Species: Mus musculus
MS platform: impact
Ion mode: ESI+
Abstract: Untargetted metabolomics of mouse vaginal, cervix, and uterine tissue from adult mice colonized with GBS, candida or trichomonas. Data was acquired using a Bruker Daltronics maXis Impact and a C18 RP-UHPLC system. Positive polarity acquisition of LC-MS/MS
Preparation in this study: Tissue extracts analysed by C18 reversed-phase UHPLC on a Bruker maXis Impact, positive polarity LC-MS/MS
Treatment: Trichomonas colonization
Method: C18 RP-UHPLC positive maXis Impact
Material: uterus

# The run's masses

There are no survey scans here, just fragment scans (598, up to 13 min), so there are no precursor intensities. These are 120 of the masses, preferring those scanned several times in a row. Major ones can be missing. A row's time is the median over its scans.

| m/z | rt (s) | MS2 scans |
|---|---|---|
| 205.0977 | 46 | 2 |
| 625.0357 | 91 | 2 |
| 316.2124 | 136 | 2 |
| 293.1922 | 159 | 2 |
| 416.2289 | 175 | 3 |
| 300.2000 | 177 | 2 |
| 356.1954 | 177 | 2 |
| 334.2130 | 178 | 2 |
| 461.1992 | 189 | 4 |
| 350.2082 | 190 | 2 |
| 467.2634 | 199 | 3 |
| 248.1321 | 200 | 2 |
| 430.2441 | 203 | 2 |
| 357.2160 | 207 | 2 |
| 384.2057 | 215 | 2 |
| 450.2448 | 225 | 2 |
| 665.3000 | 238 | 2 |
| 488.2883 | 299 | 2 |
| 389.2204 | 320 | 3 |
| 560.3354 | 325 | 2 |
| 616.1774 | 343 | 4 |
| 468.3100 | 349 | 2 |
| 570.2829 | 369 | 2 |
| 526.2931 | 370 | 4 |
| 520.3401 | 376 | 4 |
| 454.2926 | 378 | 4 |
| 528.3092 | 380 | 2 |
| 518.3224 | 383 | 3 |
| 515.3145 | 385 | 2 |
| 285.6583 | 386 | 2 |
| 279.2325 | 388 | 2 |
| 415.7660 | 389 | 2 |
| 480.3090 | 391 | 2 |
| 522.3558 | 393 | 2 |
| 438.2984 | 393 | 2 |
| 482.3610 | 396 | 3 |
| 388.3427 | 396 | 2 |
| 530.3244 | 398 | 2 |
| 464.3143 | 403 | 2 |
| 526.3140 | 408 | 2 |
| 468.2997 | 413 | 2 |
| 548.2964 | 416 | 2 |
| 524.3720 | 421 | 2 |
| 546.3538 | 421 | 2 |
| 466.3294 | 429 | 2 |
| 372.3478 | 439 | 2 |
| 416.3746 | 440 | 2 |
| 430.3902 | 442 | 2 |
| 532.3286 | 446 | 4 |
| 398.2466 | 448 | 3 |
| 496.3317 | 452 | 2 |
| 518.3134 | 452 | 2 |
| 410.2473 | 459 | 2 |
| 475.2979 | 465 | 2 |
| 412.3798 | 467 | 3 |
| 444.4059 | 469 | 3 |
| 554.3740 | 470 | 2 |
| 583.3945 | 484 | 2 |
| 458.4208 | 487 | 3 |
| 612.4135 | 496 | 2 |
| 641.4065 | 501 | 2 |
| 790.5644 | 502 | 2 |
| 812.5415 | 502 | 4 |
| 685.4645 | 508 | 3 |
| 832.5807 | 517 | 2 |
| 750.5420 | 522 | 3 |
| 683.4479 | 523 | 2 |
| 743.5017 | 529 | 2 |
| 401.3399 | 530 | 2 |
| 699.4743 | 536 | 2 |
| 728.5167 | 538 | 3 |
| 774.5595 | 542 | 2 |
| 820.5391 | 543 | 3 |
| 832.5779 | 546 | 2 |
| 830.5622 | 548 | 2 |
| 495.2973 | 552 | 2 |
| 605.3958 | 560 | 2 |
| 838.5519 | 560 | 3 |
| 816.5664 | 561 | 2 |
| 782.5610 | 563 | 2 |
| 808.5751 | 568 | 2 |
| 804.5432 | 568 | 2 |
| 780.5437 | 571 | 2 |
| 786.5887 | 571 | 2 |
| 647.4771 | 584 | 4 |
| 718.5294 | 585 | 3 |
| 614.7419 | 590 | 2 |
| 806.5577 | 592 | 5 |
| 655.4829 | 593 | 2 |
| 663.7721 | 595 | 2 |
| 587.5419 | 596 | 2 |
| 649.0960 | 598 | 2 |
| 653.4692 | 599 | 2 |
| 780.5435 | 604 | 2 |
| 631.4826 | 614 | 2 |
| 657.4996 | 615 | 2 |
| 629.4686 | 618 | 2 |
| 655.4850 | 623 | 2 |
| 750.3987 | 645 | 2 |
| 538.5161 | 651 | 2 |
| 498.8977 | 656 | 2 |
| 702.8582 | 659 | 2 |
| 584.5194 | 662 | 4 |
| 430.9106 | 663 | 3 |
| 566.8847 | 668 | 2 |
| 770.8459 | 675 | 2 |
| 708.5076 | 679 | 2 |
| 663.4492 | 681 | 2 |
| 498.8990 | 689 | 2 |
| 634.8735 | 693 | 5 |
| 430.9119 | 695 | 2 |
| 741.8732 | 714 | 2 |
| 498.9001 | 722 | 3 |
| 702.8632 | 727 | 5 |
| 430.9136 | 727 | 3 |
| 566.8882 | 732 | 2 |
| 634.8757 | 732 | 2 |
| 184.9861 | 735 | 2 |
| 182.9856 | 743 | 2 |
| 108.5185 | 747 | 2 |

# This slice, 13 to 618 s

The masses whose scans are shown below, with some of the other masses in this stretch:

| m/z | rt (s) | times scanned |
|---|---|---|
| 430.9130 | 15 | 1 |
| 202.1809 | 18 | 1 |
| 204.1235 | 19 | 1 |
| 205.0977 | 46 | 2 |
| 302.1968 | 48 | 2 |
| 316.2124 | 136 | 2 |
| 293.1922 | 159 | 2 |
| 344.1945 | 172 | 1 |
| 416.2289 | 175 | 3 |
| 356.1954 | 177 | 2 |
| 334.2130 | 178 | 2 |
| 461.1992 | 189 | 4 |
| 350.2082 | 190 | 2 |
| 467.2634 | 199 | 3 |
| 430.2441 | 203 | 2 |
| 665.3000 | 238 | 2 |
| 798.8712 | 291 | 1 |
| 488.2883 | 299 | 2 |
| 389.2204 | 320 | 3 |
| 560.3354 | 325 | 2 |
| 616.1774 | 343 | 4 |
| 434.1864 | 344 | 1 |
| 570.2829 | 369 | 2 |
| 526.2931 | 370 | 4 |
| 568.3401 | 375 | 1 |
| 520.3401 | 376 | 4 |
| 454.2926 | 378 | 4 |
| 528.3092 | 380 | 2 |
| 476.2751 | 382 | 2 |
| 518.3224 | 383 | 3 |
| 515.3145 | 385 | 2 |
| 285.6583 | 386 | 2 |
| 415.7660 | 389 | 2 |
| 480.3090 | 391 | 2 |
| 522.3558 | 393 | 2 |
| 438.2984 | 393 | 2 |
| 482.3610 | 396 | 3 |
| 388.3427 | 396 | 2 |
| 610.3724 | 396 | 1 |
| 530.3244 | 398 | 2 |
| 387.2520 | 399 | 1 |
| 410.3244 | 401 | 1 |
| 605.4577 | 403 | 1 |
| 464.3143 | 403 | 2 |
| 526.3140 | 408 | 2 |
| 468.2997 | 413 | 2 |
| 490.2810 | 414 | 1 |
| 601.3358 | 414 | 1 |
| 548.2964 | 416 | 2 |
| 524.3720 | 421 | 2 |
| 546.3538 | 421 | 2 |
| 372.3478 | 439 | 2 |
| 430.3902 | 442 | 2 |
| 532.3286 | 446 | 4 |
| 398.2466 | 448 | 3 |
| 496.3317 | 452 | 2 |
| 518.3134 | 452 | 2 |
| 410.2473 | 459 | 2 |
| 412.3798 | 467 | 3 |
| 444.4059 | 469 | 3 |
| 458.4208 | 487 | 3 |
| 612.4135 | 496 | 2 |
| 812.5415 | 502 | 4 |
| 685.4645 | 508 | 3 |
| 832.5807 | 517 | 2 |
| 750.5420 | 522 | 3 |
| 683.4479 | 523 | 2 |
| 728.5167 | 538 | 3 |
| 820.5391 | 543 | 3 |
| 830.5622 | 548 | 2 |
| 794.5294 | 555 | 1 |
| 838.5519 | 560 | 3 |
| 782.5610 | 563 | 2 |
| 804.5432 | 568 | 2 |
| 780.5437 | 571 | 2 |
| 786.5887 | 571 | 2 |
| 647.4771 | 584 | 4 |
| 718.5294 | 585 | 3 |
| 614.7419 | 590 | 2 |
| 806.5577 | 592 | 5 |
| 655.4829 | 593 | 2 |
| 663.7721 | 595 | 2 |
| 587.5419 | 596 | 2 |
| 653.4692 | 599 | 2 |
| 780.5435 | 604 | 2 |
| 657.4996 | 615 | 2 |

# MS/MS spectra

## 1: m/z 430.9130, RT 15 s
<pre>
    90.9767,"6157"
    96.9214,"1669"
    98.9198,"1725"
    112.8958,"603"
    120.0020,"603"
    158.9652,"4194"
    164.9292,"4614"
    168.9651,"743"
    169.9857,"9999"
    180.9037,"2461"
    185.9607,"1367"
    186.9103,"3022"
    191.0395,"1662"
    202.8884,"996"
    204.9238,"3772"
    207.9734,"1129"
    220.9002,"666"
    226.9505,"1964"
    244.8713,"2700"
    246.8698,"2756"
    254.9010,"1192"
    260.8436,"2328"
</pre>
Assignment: Reads as salt cluster ion. Estimated probability 0.80.

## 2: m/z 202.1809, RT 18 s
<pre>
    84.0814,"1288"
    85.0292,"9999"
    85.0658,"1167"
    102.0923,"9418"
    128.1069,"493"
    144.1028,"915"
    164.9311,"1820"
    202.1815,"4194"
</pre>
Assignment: Likely 4-Hydroxy-1-(2-hydroxyethyl)-2,2,6,6-tetramethylpiperidine, CC1(C)CC(O)CC(C)(C)N1CCO (C11H23NO2, [M+H]+). Estimated probability 0.75. Class: Piperidines.
Chance of each structure for C11H23NO2 [M+H]+: 4-Hydroxy-1-(2-hydroxyethyl)-2,2,6,6-tetramethylpiperidine, CC1(C)CC(O)CC(C)(C)N1CCO: 0.75; 1-hydroxy-2,2,6-trimethyl-6-propylpiperidin-4-ol, CCCC1(C)CC(O)CC(C)(C)N1O: 0.03; none of these: 0.22
Annotated peaks: 84.0814: C5H10N+ tetrahydropyridinium (piperidine type); 85.0292: C4H5O2+; 85.0658: C5H9O+; 102.0923: C5H12NO+; 128.1069: C7H14NO+; 144.1028: C7H14NO2+; 202.1815: C11H24NO2+ precursor

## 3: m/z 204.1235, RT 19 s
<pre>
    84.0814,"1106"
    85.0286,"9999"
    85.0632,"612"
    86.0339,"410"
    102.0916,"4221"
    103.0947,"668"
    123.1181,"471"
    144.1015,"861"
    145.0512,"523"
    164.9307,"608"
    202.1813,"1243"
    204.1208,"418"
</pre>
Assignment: Tentatively Acetylcarnitine, CC(=O)OC(CC(=O)O)C[N+](C)(C)C or a related isomer (C9H18NO4, [M]+). Estimated probability 0.64.
Annotated peaks: 84.0814: C5H10N+; 85.0286: C4H5O2+; 102.0916: C5H12NO+

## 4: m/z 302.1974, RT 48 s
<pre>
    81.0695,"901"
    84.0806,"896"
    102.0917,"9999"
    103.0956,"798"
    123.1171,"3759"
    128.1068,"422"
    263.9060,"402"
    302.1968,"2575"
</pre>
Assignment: Tentatively CC1(C)CC(OC(=O)CCC(=O)O)CC(C)(C)N1CCO (C15H27NO5, [M+H]+). Estimated probability 0.66.
Chance of each structure for C15H27NO5 [M+H]+: CC1(C)CC(OC(=O)CCC(=O)O)CC(C)(C)N1CCO: 0.66; CC1(C)CC(O)CC(C)(C)N1CCOC(=O)CCC(=O)O: 0.05; CCON1C(C)(C)CC(OC(=O)CCC(=O)O)CC1(C)C: 0.04; CC(O)N1C(C)(C)CC(OC(=O)CCC(=O)O)CC1(C)C: 0.03; none of these: 0.22
Annotated peaks: 81.0695: C6H9+; 84.0806: C5H10N+; 102.0917: C5H12NO+; 123.1171: C9H15+; 128.1068: C7H14NO+; 302.1968: C15H28NO5+ precursor

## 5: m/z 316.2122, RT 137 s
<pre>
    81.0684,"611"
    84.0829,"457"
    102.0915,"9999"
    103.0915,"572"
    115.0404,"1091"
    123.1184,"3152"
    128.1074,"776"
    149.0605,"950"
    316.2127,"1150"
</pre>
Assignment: Ion C16H30NO5+, likely [M+H]+ of C16H29NO5; structure open. This scan alone may not settle the call. Estimated probability 0.90.
Chance of each structure for C16H29NO5 [M+H]+: COC(=O)CCC(=O)OCCN1C(C)(C)CC(O)CC1(C)C: 0.09; CC1(C)CC(OC(=O)CCCC(=O)O)CC(C)(C)N1CCO (in silico): 0.03; COC(=O)CCC(=O)OC1CC(C)(C)N(CCO)C(C)(C)C1 (in silico): 0.03; none of these: 0.85
Annotated peaks: 102.0915: C5H12NO+; 128.1074: C7H14NO+; 149.0605: C9H9O2+; 316.2127: C16H30NO5+ precursor

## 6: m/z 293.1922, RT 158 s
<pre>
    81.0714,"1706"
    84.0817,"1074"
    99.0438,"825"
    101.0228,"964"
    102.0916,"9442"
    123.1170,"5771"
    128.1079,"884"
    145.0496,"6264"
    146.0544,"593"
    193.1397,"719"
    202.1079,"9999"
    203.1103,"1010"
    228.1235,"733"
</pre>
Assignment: Fragments with one fitting formula: 128.1079 C7H14NO+, 123.1170 C9H15+, 84.0817 C5H10N+. No confident formula. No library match.

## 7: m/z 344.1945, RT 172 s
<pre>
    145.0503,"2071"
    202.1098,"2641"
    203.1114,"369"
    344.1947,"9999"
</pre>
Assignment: Ion formula probably C17H27N3NaO3+. This ion alone may not settle the call.

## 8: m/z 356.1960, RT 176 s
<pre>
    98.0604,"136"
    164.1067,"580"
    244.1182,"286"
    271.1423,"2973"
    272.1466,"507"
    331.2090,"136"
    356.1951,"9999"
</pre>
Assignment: Ion C18H27N3NaO3+, likely [M+Na]+ of C18H27N3O3; structure open. This ion alone may not settle the call. Estimated probability 0.85.
Annotated peaks: 98.0604: C5H8NO+; 164.1067: C10H14NO+; 271.1423: C14H20N2NaO2+; 356.1951: C18H27N3NaO3+ precursor

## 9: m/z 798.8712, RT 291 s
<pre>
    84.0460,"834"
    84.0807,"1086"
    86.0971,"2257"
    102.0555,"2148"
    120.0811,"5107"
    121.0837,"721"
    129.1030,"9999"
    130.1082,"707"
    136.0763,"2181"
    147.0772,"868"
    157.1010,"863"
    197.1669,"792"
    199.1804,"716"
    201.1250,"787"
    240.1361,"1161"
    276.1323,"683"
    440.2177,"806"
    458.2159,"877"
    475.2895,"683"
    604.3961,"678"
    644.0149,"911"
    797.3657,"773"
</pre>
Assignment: Fragments with one fitting formula: 147.0772 C5H11N2O3+, 136.0763 C8H10NO+, 129.1030 C6H13N2O+, 120.0811 C8H10N+, 102.0555 C4H8NO2+, 86.0971 C5H12N+, 84.0807 C5H10N+. Possible markers: 136.0763 (tyrosine immonium), 120.0811 (phenylalanine immonium). No confident formula. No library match.

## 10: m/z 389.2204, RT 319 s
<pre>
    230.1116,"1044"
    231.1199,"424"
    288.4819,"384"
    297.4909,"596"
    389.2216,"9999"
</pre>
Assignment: Ion formula probably C23H30N2NaO2+. This scan alone may not settle the call.

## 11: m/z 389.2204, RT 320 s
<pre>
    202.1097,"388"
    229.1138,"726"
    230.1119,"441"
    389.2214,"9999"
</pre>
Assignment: Ion formula probably C23H30N2NaO2+. This scan alone may not settle the call.

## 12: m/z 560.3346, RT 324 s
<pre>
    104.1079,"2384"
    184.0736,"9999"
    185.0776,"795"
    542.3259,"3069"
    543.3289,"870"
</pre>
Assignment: Likely the lipid LPC 20:4;O (C28H50NO8P, [M+H]+). Estimated probability 0.80.
Annotated peaks: 104.1079: C5H14NO+; 542.3259: C28H49NO7P+

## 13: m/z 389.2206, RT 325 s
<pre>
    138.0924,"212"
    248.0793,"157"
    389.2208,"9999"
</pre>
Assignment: Ion formula probably C21H25N8+. This scan alone may not settle the call.

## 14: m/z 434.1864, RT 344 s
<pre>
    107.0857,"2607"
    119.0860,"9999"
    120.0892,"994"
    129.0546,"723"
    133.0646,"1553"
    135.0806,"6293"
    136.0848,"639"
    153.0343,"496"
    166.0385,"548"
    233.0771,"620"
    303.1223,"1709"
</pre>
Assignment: Fragments with one fitting formula: 119.0860 C9H11+, 107.0857 C8H11+. No confident formula. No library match.

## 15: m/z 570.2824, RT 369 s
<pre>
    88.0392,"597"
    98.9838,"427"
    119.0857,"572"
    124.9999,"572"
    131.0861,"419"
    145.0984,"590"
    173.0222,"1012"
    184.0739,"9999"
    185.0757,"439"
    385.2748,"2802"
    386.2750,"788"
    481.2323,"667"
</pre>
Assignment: Likely the lipid LPS 22:6 (C28H44NO9P, [M+H]+). Estimated probability 0.81.
Annotated peaks: 88.0392: C3H6NO2+; 98.9838: H4O4P+; 119.0857: C9H11+; 124.9999: C2H6O4P+; 131.0861: C10H11+; 173.0222: C3H10O6P+; 385.2748: C25H37O3+

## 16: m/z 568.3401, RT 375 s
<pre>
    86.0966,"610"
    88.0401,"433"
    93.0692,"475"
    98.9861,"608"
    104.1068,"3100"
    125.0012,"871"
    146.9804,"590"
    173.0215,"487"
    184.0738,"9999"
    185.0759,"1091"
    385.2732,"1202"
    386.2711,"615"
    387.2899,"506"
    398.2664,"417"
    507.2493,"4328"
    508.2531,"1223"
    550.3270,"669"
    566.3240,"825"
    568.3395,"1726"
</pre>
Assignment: Likely the lipid LPC 22:6 (C30H50NO7P, [M+H]+). Estimated probability 0.82.
Annotated peaks: 86.0966: C5H12N+; 88.0401: C3H6NO2+; 104.1068: C5H14NO+; 125.0012: C2H6O4P+; 173.0215: C3H10O6P+; 385.2732: C18H42O6P+; 386.2711: C24H36NO3+; 387.2899: C25H39O3+; 398.2664: C18H41NO6P+; 568.3395: C30H51NO7P+ precursor

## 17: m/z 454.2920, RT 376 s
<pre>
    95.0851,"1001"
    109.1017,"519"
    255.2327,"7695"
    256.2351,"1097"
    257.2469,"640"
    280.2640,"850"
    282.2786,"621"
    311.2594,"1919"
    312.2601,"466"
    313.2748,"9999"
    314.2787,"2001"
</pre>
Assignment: LPE 16:0, C21H44NO7P, [M+H]+; lysophosphatidylethanolamine by its class-specific fragments. Branching and the place of the chain on the backbone are not determined.
Annotated peaks: 95.0851: C7H11+; 109.1017: C8H13+; 255.2327: C16H31O2+; 280.2640: C18H34NO+; 311.2594: C19H35O3+; 313.2748: C19H37O3+

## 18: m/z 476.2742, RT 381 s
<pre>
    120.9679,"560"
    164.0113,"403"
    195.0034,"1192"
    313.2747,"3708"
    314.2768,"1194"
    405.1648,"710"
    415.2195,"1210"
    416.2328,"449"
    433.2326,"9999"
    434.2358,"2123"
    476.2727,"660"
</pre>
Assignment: Elutes with scan 17, and the two masses fit one molecule, C21H44NO7P, as [M+H]+ there and [M+Na]+ here. Tentatively the lipid LPE 16:0 (C21H44NO7P, [M+Na]+). Estimated probability 0.60.
Annotated peaks: 195.0034: C3H9NaO6P+; 313.2747: C19H37O3+; 433.2326: C19H39NaO7P+; 476.2727: C21H44NNaO7P+ precursor

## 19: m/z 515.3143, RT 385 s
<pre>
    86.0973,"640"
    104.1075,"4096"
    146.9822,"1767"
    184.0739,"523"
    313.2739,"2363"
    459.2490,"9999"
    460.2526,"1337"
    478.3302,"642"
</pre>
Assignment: Fragments with one fitting formula: 104.1075 C5H14NO+, 86.0973 C5H12N+. Possible markers: 104.1075 (choline). No confident formula. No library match.

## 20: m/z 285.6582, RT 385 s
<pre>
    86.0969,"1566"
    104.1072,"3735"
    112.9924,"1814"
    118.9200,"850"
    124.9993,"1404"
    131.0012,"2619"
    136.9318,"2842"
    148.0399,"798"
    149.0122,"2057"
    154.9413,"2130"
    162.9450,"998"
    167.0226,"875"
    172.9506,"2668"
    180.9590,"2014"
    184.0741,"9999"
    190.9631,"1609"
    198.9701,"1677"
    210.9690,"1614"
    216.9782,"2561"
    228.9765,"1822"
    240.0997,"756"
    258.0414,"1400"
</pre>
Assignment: Reads as inorganic or metal-containing ion. This scan alone may not settle the call. Estimated probability 0.78.

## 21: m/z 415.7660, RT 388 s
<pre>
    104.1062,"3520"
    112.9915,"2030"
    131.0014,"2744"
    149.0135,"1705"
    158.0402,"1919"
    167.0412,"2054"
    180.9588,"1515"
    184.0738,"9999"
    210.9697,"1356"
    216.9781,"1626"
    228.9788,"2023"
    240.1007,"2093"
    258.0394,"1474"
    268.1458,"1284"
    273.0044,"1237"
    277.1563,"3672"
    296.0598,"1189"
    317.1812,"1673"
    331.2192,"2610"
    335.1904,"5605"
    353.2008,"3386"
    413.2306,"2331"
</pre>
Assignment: No confident formula. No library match.

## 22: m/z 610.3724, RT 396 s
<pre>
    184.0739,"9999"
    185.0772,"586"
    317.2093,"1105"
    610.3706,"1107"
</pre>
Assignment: Tentatively the lipid PC 21:1;O2 (C29H56NO10P, [M+H]+). Estimated probability 0.87.

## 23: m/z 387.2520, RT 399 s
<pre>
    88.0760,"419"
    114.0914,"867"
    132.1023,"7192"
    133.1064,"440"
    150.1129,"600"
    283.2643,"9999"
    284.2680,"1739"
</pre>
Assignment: Fragments with one fitting formula: 150.1129 C6H16NO3+, 132.1023 C6H14NO2+. No confident formula. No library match.

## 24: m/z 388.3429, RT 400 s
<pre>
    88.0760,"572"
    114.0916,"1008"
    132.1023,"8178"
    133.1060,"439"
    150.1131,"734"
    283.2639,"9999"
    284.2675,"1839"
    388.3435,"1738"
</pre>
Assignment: [M+H]+ of C22H45NO4; probably 2-[bis(2-hydroxyethyl)amino]ethyl hexadecanoate, CCCCCCCCCCCCCCCC(=O)OCCN(CCO)CCO or a near isomer. Estimated probability 0.71. Class: Fatty Acyls.
Annotated peaks: 88.0760: C4H10NO+; 114.0916: C6H12NO+; 132.1023: C6H14NO2+; 150.1131: C6H16NO3+; 283.2639: C18H35O2+; 388.3435: C22H46NO4+ precursor

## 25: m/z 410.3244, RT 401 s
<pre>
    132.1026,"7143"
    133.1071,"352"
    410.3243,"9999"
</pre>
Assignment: Ion C22H45NNaO4+, likely [M+Na]+ of C22H45NO4; structure open. Estimated probability 0.73.
Chance of each structure for C22H45NO4 [M+Na]+: 2-[bis(2-hydroxyethyl)amino]ethyl hexadecanoate, CCCCCCCCCCCCCCCC(=O)OCCN(CCO)CCO: 0.46; none of these: 0.54
Annotated peaks: 132.1026: C6H14NO2+; 410.3243: C22H45NNaO4+ precursor

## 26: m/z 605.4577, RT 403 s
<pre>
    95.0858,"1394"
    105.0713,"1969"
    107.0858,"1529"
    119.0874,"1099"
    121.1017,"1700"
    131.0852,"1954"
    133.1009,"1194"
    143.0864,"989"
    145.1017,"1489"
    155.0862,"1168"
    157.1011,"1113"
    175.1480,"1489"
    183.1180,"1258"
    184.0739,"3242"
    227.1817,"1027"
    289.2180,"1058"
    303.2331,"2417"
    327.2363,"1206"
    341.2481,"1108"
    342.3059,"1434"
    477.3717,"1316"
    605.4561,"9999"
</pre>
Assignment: Possibly a dimer of the ion at 303.2331. Fragments with one fitting formula: 157.1011 C12H13+, 155.0862 C12H11+, 145.1017 C11H13+, 143.0864 C11H11+, 133.1009 C10H13+, 121.1017 C9H13+, 107.0858 C8H11+, 95.0858 C7H11+. No confident formula. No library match.

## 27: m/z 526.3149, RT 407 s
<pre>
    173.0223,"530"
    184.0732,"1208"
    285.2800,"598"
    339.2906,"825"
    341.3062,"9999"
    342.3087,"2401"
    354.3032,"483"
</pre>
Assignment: Tentatively the lipid LPS 18:0 (C24H48NO9P, [M+H]+). Estimated probability 0.59.
Annotated peaks: 173.0223: C3H10O6P+; 285.2800: C18H37O2+; 339.2906: C21H39O3+; 341.3062: C21H41O3+; 354.3032: C21H40NO3+

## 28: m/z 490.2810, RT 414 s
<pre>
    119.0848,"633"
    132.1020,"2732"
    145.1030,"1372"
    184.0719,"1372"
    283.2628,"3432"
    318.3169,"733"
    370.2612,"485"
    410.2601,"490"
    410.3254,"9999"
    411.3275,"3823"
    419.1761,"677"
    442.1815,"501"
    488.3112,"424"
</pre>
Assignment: Ion C22H45NNaO7S+, likely [M+Na]+ of C22H45NO7S; structure open. Estimated probability 0.81.
Chance of each structure for C22H45NO7S [M+Na]+: CCCCCCCCCCCCCCCC(=O)OCCN(CCO)CCOS(=O)(=O)O (in silico): 0.20; none of these: 0.80
Annotated peaks: 132.1020: C6H14NO2+; 370.2612: C20H36NO5+; 410.2601: C19H40NO6S+; 410.3254: C22H45NNaO4+

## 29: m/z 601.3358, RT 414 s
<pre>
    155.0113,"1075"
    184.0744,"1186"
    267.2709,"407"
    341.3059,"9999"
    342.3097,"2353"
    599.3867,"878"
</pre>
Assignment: Likely the lipid LPI 18:0 (C27H53O12P, [M+H]+). Estimated probability 0.76.
Annotated peaks: 155.0113: C3H8O5P+; 341.3059: C21H41O3+

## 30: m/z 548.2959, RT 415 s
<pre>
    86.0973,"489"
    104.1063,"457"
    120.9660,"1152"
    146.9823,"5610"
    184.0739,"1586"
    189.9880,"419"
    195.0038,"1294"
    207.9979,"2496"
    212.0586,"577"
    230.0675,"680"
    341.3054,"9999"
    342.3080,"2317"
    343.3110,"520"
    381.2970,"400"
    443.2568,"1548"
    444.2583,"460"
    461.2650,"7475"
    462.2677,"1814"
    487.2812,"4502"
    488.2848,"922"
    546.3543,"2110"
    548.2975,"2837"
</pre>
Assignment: Tentatively the lipid LPS 18:0 (C24H48NO9P, [M+Na]+). Estimated probability 0.65.
Annotated peaks: 86.0973: C5H12N+; 146.9823: C2H5NaO4P+; 189.9880: C3H6NNaO5P+; 195.0038: C3H9NaO6P+; 230.0675: C9H12NO6+; 341.3054: C21H41O3+; 461.2650: C21H43NaO7P+; 487.2812: C23H45NaO7P+; 548.2975: C24H48NNaO9P+ precursor

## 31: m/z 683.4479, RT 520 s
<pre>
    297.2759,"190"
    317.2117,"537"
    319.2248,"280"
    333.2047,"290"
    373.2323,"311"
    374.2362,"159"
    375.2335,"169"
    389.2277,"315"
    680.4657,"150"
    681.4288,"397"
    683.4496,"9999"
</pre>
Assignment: Ion formula probably C39H64NaO8+. This scan alone may not settle the call.

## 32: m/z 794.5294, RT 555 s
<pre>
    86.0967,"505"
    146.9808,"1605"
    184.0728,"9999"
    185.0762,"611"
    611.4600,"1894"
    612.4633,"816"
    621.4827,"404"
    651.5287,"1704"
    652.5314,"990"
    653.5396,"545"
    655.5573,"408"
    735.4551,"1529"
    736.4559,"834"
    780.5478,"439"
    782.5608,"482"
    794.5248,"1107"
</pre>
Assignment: Ion formula probably C44H77NO9P+. Estimated probability 0.61.
Annotated peaks: 86.0967: C5H12N+; 146.9808: C3HNO6+•; 611.4600: C39H64O3P+; 736.4559: C40H67NO9P+

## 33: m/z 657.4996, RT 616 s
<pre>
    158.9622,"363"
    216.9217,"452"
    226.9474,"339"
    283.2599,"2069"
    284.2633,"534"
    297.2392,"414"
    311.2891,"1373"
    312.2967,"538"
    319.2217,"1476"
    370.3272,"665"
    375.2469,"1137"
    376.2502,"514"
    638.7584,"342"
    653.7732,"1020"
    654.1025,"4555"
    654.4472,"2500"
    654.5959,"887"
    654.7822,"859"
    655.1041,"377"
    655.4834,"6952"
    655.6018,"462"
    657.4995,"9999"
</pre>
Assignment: Ion formula probably C39H68NaO6+. The selected precursor is its M+2 isotope peak.

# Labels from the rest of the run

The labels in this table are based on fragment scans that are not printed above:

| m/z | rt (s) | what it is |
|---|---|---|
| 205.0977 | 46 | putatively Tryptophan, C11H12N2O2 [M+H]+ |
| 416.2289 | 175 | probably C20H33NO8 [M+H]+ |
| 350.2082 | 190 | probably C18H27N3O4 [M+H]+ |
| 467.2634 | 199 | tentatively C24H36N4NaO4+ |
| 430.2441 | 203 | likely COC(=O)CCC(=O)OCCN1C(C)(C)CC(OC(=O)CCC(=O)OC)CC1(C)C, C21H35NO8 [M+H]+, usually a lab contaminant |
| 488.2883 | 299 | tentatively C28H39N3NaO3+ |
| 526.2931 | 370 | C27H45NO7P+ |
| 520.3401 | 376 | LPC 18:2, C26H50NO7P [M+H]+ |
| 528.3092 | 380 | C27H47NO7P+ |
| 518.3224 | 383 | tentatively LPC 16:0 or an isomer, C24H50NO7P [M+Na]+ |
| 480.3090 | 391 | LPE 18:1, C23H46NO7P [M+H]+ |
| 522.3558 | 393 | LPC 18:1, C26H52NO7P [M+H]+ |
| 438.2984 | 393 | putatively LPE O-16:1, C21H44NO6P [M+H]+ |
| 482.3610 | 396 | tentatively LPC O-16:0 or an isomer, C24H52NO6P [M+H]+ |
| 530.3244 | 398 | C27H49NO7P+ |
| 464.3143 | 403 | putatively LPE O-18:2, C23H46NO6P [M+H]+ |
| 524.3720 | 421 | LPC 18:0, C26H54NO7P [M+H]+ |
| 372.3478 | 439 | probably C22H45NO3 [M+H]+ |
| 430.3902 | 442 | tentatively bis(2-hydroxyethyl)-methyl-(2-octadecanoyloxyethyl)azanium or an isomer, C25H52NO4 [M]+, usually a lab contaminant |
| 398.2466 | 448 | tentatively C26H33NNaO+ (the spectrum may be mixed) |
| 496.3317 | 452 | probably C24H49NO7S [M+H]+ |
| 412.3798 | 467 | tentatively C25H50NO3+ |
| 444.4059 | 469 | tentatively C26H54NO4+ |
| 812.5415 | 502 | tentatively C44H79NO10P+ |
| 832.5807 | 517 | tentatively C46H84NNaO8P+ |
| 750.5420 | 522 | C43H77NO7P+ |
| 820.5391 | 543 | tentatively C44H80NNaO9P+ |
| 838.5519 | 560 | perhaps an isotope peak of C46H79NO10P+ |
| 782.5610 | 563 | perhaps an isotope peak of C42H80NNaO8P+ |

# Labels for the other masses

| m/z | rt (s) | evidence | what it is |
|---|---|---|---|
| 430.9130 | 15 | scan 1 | probably a salt cluster ion |
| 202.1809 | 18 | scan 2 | likely 4-Hydroxy-1-(2-hydroxyethyl)-2,2,6,6-tetramethylpiperidine, C11H23NO2 [M+H]+, usually a lab contaminant |
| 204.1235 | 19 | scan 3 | tentatively Acetylcarnitine or an isomer, C9H18NO4 [M]+ |
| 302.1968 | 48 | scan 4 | tentatively CC1(C)CC(OC(=O)CCC(=O)O)CC(C)(C)N1CCO, C15H27NO5 [M+H]+, usually a lab contaminant |
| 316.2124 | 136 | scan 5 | probably C16H29NO5 [M+H]+ |
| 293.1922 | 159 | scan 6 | not assigned |
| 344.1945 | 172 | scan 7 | tentatively C17H27N3NaO3+ |
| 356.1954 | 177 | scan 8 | probably C18H27N3O3 [M+Na]+ |
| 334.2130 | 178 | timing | probably [M+H]+ of the molecule that gives 356.1954 (C18H27N3O3) |
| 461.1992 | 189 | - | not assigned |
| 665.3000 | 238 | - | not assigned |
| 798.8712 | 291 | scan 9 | not assigned |
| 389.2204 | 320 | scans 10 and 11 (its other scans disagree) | tentatively C23H30N2NaO2+ |
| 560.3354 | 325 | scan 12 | likely LPC 20:4;O, C28H50NO8P [M+H]+ |
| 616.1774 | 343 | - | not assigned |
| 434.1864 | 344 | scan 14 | not assigned |
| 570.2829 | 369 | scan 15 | likely LPS 22:6, C28H44NO9P [M+H]+ |
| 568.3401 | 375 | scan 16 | likely LPC 22:6, C30H50NO7P [M+H]+ |
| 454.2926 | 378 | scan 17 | LPE 16:0, C21H44NO7P [M+H]+ |
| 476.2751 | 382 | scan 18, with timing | probably [M+Na]+ of the molecule that gives 454.2926 (LPE 16:0) |
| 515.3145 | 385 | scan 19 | not assigned |
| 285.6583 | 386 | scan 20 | probably an inorganic or metal-containing ion |
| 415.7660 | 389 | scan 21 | not assigned |
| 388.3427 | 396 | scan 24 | likely 2-[bis(2-hydroxyethyl)amino]ethyl hexadecanoate or an isomer, C22H45NO4 [M+H]+, usually a lab contaminant |
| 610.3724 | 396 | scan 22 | tentatively PC 21:1;O2, C29H56NO10P [M+H]+ |
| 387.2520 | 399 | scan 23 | not assigned |
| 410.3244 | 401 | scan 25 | probably C22H45NO4 [M+Na]+ |
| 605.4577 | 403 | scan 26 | not assigned |
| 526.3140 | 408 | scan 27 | tentatively LPS 18:0, C24H48NO9P [M+H]+ |
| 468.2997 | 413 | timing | probably [M+H]+ of the molecule that gives 490.2810 (C22H45NO7S) |
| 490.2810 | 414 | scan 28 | probably C22H45NO7S [M+Na]+ |
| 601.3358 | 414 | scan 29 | likely LPI 18:0, C27H53O12P [M+H]+ |
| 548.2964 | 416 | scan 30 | tentatively LPS 18:0, C24H48NO9P [M+Na]+ |
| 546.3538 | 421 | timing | probably [M+Na]+ of the molecule that gives 524.3720 (LPC 18:0) |
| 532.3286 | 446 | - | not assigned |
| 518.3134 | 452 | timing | probably [M+Na]+ of the molecule that gives 496.3317 (C24H49NO7S) |
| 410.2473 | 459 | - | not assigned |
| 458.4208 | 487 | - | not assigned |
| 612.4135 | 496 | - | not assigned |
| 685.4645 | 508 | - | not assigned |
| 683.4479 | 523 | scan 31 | tentatively C39H64NaO8+ |
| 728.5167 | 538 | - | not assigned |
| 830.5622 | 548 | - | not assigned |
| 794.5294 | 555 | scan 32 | tentatively C44H77NO9P+ |
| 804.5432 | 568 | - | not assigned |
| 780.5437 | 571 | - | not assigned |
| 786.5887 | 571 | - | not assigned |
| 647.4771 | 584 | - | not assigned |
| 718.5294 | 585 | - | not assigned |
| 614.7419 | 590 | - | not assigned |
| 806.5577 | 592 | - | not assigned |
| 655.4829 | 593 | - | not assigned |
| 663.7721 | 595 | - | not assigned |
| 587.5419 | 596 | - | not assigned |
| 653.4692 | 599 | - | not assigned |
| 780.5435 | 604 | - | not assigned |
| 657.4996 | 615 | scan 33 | perhaps an isotope peak of C39H68NaO6+ |

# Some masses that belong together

- At 177 s, 2 masses probably come from one molecule, C18H27N3O3: 356.1954 [M+Na]+ and 334.2130 [M+H]+.
- At 378 s, 2 masses probably come from one molecule, LPE 16:0 (C21H44NO7P): 454.2926 [M+H]+ and 476.2751 [M+Na]+.
- At 414 s, 2 masses probably come from one molecule, C22H45NO7S: 490.2810 [M+Na]+ and 468.2997 [M+H]+.
- At 421 s, 2 masses probably come from one molecule, LPC 18:0 (C26H54NO7P): 524.3720 [M+H]+ and 546.3538 [M+Na]+.
- At 452 s, 2 masses probably come from one molecule, C24H49NO7S: 496.3317 [M+H]+ and 518.3134 [M+Na]+.